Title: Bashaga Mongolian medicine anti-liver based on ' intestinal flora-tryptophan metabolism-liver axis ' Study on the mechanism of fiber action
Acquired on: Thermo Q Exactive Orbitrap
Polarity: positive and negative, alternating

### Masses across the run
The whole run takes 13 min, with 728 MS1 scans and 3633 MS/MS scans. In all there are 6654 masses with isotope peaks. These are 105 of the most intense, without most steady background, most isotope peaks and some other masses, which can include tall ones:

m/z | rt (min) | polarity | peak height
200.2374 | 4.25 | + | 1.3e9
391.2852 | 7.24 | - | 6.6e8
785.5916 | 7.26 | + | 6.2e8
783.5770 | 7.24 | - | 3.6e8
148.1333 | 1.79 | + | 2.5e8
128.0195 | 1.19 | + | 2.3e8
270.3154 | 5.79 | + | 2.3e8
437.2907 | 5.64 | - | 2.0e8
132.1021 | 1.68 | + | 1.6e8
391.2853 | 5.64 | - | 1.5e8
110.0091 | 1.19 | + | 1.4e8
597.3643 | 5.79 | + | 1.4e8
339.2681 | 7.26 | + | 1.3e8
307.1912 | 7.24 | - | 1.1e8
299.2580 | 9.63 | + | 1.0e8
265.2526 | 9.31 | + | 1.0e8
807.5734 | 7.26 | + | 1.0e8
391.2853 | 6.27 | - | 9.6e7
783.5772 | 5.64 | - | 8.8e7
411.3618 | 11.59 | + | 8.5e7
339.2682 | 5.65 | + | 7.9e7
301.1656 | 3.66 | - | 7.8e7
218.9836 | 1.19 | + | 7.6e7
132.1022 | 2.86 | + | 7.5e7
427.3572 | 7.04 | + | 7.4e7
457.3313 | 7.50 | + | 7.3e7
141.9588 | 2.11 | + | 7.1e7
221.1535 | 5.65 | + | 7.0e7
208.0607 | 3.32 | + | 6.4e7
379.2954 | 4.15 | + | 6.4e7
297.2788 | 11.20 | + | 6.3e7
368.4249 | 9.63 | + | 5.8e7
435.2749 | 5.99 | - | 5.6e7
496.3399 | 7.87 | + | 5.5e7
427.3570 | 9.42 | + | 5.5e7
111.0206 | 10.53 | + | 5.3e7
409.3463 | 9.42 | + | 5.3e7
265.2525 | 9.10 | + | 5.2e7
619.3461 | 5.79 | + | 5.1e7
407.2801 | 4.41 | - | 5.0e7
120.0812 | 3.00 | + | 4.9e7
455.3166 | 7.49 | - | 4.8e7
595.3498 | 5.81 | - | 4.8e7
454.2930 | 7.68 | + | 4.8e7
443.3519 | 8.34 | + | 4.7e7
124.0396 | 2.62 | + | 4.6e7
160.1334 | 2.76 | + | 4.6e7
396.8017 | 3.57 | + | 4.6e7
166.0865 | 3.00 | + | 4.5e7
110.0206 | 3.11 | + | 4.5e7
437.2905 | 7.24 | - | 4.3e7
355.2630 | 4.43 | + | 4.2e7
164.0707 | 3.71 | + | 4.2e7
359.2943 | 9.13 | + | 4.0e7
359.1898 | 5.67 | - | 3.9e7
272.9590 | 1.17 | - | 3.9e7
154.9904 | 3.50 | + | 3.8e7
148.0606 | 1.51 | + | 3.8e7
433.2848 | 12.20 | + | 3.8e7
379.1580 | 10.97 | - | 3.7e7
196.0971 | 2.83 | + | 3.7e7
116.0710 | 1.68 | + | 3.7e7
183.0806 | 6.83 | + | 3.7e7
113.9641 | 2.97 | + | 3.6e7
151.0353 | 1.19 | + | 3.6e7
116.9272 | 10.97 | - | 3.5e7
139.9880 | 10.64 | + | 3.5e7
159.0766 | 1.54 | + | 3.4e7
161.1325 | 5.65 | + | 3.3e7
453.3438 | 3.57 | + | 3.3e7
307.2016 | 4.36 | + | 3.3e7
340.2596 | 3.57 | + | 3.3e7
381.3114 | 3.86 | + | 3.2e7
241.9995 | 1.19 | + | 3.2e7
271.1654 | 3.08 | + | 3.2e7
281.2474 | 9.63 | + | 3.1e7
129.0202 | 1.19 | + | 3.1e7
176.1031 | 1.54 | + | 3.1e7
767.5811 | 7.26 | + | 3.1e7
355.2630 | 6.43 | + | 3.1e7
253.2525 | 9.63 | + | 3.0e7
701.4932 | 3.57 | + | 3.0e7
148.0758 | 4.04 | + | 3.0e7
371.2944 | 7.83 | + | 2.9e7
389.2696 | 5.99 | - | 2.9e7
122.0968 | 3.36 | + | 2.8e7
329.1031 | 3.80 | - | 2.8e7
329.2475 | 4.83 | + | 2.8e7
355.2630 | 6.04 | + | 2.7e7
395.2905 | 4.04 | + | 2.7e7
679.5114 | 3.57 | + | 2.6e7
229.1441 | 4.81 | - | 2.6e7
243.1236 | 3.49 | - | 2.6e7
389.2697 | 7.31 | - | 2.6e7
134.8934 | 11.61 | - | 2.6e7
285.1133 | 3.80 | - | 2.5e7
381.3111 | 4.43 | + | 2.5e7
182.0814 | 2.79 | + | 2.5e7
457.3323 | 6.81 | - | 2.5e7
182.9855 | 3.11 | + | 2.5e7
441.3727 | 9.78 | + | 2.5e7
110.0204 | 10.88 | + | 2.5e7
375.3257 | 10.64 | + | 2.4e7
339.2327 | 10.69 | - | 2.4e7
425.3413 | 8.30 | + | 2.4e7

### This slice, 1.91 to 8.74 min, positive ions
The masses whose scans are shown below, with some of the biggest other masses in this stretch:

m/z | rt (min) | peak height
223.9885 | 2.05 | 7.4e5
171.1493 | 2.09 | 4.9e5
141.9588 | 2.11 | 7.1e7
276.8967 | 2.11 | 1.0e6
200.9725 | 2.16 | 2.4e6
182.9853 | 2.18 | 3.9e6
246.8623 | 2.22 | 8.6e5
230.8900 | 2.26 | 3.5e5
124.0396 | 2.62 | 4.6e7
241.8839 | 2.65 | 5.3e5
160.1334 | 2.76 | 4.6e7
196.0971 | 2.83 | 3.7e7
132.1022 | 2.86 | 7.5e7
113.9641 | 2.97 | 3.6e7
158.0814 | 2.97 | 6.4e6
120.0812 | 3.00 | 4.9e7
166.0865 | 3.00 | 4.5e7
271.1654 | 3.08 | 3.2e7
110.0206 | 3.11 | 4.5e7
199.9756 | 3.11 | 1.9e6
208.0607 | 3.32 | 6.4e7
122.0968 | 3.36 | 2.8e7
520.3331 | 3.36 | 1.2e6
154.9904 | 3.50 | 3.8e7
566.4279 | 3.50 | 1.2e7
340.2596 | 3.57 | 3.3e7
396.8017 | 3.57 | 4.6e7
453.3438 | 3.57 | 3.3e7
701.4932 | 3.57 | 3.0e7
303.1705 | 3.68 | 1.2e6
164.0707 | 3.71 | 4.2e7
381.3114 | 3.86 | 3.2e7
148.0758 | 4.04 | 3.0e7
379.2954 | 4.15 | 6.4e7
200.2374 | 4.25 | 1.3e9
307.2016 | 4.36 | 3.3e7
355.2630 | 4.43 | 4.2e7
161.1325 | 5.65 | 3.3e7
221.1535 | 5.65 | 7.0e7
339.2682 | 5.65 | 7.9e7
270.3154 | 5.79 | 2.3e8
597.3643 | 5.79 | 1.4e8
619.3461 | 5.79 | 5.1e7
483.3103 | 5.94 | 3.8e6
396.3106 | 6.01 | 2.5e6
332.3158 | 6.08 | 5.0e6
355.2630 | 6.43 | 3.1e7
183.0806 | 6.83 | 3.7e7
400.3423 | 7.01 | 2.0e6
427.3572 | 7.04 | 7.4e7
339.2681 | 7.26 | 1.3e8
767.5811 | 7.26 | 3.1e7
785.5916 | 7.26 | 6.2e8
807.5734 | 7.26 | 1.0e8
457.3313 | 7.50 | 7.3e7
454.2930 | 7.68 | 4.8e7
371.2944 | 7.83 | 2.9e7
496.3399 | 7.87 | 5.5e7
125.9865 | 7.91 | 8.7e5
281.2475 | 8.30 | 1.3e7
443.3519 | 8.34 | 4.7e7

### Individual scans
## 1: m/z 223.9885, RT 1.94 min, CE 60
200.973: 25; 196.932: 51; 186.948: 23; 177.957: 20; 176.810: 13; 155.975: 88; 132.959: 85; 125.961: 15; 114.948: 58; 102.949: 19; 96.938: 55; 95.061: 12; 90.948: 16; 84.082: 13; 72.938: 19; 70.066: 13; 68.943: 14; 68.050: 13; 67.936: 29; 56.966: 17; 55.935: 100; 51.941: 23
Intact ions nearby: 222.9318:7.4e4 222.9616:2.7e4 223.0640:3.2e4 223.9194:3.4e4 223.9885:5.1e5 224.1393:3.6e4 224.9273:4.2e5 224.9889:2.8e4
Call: Likely inorganic or metal-containing ion.

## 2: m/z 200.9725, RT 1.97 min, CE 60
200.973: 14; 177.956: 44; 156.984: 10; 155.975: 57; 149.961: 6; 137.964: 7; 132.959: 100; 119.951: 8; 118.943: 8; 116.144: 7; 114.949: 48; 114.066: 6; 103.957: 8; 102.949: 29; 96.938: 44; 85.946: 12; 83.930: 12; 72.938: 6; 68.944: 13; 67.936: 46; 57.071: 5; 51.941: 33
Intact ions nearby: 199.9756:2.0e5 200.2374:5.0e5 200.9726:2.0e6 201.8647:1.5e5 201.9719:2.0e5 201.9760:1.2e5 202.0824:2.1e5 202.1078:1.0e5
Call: Likely inorganic or metal-containing ion.

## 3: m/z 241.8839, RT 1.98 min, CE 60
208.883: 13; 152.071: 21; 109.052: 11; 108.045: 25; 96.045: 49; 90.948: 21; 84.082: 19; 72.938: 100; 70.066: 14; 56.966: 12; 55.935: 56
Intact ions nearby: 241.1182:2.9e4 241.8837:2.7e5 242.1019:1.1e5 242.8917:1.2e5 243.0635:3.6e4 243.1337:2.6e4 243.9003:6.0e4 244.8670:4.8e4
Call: Likely inorganic or metal-containing ion.

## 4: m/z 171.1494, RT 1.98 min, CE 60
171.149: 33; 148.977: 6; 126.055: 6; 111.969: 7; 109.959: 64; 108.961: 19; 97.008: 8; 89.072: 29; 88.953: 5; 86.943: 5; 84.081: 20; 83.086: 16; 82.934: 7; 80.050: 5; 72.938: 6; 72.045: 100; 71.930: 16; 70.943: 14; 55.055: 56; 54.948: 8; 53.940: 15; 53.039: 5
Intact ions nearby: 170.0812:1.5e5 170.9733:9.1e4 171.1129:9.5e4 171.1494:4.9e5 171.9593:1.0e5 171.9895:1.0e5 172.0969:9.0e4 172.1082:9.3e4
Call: Ion formula probably C9H19N2O+.
Possible structures for C9H18N2O [M+H]+ (probability): 15% 3-Cyclohexyl-1,1-dimethylurea, CN(C)C(=O)NC1CCCCC1 | 85% not listed

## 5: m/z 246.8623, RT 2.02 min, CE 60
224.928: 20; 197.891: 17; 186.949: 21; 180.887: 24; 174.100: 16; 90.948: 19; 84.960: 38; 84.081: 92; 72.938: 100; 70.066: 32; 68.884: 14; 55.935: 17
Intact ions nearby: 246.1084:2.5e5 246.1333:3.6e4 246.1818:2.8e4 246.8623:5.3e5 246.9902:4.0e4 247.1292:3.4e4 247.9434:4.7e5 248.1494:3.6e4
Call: Likely inorganic or metal-containing ion.

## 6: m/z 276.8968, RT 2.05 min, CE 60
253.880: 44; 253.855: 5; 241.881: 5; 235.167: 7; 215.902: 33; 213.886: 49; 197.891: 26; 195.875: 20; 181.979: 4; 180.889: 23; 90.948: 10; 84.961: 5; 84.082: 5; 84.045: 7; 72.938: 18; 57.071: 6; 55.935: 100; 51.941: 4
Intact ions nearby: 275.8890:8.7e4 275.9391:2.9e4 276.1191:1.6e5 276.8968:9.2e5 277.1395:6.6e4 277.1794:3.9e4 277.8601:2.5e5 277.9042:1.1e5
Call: Likely inorganic or metal-containing ion.

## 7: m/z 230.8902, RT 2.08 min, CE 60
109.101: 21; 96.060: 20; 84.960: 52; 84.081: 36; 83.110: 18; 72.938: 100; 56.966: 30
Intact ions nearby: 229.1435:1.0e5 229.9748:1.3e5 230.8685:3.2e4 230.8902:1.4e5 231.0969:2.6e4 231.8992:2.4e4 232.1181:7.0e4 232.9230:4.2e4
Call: Likely inorganic or metal-containing ion.

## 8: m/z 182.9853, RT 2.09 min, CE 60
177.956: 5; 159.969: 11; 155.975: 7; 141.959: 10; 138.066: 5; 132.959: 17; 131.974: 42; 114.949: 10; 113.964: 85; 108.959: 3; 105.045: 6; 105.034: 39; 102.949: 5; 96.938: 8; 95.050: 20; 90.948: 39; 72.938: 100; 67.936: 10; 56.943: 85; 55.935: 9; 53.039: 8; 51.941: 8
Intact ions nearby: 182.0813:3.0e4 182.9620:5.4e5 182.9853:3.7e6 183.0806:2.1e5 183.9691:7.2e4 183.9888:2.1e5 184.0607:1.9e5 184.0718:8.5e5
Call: Likely inorganic or metal-containing ion.

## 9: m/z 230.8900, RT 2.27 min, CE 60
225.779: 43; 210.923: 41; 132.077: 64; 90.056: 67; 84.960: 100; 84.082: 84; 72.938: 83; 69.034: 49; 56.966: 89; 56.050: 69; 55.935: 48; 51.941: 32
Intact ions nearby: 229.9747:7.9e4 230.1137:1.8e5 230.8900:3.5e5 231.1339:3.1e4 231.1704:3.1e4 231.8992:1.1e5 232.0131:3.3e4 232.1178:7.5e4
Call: Likely inorganic or metal-containing ion. This scan alone may not settle the call.

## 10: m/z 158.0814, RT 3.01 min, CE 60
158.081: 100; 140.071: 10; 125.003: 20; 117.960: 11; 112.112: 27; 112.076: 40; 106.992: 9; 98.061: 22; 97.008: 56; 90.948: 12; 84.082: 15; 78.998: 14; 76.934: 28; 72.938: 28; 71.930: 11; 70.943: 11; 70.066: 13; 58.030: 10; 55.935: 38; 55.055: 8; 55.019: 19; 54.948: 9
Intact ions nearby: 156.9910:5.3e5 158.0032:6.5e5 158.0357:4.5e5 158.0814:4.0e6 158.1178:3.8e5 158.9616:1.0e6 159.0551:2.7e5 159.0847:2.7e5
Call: Mass differences fit H2O to 140.071, CH2O2 to 112.076, C2H4O2 to 98.061, C2H2O3 to 84.082. The ion is C7H12NO3+. This scan alone may not settle the call. Some main peaks are unassigned, so the spectrum may be mixed.

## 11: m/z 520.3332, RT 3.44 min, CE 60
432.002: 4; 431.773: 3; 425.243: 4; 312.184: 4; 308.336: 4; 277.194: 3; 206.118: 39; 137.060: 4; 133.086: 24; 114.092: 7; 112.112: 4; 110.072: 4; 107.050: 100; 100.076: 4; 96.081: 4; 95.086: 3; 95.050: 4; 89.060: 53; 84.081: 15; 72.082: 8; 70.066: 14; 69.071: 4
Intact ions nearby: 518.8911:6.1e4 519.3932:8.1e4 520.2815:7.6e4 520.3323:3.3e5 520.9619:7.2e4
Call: Ion formula probably C22H50NO12+. The call may need more than this one scan.

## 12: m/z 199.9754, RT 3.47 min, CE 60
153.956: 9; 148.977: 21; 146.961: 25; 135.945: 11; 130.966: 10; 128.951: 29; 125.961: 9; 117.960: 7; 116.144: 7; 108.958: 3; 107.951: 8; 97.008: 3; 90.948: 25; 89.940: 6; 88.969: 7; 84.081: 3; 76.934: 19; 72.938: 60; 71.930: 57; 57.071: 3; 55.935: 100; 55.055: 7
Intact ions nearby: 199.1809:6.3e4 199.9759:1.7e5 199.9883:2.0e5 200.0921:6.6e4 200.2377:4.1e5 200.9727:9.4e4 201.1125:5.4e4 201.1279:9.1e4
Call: Likely inorganic or metal-containing ion. The spectrum may be mixed.

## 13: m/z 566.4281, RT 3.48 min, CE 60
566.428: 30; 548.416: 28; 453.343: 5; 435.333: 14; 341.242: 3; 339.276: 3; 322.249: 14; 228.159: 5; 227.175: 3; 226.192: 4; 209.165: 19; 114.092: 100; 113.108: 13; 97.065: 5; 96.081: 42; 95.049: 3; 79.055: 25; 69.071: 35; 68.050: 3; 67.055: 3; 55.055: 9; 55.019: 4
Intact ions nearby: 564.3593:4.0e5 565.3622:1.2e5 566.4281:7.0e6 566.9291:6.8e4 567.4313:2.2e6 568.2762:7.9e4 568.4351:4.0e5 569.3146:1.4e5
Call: Fragments: 209.165 C12H21N2O+, 114.092 C6H12NO+, 113.108 C6H13N2+, 96.081 C6H10N+, 79.055 C6H7+, 69.071 C5H9+. Ion formula probably C30H56N5O5+.
Possible structures for C30H55N5O5 [M+H]+ (probability): 48% O=C1CCCCCNC(=O)CCCCCNC(=O)CCCCCNC(=O)CCCCCNC(=O)CCCCCN1 | 52% not listed

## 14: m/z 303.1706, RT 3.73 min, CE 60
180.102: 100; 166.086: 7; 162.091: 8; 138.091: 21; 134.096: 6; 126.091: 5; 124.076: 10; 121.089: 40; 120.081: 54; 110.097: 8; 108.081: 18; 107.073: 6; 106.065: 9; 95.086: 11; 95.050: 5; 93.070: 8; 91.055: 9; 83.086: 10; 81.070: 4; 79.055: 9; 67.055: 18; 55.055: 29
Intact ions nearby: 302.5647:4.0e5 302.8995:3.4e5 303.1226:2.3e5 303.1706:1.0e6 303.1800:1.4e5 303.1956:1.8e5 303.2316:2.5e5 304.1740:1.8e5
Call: Ion formula probably C17H23N2O3+. The call may need more than this one scan. The spectrum may be mixed.
Possible structures for C17H22N2O3 [M+H]+ (probability): 15% CCC1=C(C)C(=O)NC1=Cc1[nH]c(C)c(CCC(=O)O)c1C | 3% CCC1=C(CC)C(=Cc2[nH]cc(CCC(=O)O)c2C)NC1=O | 82% not listed

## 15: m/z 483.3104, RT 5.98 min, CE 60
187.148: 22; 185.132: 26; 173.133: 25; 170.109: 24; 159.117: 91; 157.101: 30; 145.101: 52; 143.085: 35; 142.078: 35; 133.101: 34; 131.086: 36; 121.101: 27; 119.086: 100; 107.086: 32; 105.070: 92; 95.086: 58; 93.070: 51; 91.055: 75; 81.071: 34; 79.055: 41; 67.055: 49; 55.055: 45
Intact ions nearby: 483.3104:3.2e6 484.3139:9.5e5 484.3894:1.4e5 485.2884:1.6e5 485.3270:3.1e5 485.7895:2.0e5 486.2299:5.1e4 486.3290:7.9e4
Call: The ion is C30H43O5+.

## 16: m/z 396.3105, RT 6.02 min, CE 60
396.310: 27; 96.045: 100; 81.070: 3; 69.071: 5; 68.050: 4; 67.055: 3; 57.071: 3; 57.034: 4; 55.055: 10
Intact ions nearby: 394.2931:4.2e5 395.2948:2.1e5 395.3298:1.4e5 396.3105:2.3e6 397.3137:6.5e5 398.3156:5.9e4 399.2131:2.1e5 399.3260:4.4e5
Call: The ion is C23H42NO4+.

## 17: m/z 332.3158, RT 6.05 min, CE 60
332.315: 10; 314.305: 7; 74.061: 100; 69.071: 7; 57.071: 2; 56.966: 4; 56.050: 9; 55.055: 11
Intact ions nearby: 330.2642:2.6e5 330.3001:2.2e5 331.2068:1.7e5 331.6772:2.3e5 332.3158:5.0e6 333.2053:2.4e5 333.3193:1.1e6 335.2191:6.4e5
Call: Peaks explained: 74.061 C3H8NO+, 55.055 C4H7+. Likely formula C19H41NO3 ([M+H]+, ion C19H42NO3+).

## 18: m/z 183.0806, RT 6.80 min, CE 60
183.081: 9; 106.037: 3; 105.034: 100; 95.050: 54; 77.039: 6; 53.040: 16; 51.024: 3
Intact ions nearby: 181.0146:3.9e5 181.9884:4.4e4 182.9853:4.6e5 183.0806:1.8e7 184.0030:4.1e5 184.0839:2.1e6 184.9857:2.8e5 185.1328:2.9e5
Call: Peaks explained: 105.034 C7H5O+, 95.050 C6H7O+, 53.040 C4H5+. The ion is C13H11O+. Class: Benzene and substituted derivatives.

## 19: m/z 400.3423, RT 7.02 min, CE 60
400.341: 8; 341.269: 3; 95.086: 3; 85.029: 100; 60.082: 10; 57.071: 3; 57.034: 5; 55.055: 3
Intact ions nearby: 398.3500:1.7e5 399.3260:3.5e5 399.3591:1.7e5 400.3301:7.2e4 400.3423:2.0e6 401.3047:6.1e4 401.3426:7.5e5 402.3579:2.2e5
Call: Assigned product ions: 85.029 C4H5O2+, 60.082 C3H10N+. The ion is C23H46NO4+. Class: Fatty Acyls.

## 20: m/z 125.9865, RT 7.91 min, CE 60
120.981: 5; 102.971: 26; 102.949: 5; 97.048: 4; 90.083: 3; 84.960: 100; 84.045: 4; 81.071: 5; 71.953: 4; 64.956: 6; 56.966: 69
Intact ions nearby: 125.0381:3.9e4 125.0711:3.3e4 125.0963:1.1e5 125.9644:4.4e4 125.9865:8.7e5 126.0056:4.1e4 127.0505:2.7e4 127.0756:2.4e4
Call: Probably not a sample metabolite as such: calcium adduct ion, CaC3H4NO2+.

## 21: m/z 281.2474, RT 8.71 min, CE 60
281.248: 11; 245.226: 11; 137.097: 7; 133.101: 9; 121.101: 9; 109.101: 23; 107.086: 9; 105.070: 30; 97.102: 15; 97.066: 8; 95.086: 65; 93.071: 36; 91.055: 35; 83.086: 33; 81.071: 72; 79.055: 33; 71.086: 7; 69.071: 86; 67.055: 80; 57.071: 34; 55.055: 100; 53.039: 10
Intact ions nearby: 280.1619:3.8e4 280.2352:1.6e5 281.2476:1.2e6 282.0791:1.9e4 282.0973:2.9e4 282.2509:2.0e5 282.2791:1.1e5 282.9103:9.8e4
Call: Mass differences fit 2 H2O to 245.226. The ion is C18H33O2+. Class: Fatty Acyls.

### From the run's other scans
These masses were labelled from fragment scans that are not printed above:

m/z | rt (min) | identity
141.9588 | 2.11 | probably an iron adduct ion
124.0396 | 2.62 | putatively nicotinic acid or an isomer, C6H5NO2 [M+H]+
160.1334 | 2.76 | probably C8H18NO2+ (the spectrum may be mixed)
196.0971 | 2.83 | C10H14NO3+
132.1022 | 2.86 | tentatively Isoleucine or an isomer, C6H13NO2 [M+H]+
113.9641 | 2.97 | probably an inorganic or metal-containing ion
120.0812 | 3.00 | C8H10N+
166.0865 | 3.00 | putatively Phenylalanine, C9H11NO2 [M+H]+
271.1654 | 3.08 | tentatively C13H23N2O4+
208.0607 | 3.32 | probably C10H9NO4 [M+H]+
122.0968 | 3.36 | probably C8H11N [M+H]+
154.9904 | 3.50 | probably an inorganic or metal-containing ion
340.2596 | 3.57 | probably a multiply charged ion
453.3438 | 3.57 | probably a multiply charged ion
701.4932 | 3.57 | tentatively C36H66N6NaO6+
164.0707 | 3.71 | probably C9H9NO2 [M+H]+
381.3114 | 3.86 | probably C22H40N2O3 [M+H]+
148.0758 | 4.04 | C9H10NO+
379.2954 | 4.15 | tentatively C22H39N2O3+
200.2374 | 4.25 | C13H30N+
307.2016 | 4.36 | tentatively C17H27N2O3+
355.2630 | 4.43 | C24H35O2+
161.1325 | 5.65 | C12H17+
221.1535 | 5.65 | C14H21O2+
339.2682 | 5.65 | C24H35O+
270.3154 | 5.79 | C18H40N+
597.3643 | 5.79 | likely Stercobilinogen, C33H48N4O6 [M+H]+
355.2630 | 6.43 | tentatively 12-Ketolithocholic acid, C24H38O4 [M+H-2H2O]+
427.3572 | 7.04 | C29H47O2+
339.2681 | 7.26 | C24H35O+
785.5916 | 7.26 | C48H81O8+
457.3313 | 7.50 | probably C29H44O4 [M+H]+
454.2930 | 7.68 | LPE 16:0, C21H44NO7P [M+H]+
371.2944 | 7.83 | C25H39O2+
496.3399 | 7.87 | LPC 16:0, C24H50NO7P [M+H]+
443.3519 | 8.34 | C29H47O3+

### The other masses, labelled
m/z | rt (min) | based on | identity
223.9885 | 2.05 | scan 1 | probably an inorganic or metal-containing ion
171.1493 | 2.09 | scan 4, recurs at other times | tentatively C9H19N2O+ (perhaps background, or a peak's tail)
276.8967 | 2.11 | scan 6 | probably an inorganic or metal-containing ion
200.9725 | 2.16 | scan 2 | probably an inorganic or metal-containing ion
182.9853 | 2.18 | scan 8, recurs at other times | probably an inorganic or metal-containing ion (perhaps background, or a peak's tail)
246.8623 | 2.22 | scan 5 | probably an inorganic or metal-containing ion
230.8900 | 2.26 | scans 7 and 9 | probably an inorganic or metal-containing ion
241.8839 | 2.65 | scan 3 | probably an inorganic or metal-containing ion
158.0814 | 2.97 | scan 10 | probably C7H12NO3+ (the spectrum may be mixed)
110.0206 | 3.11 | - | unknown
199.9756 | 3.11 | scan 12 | probably an inorganic or metal-containing ion
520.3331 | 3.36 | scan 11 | tentatively C22H50NO12+
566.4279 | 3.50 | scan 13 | tentatively C30H56N5O5+
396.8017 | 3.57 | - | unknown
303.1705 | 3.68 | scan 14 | tentatively C17H23N2O3+ (the spectrum may be mixed)
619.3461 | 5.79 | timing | probably [M+Na]+ of the molecule that gives 597.3643 (likely Stercobilinogen)
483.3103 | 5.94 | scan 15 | C30H43O5+
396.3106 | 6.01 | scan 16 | C23H42NO4+
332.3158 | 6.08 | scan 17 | probably C19H41NO3 [M+H]+
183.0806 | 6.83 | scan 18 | C13H11O+
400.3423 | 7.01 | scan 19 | C23H46NO4+
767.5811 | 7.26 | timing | probably [M+H-H2O]+ of the molecule that gives 785.5916 (C48H80O8)
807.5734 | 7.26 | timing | probably [M+Na]+ of the molecule that gives 785.5916 (C48H80O8)
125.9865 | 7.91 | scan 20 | probably a calcium adduct ion
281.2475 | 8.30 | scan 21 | C18H33O2+

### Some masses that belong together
- At 5.79 min, 2 masses probably come from one molecule, likely Stercobilinogen (C33H48N4O6): 597.3643 [M+H]+ and 619.3461 [M+Na]+.
- At 7.26 min, 3 masses probably come from one molecule, C48H80O8: 785.5916 [M+H]+, 807.5734 [M+Na]+ and 767.5811 [M+H-H2O]+.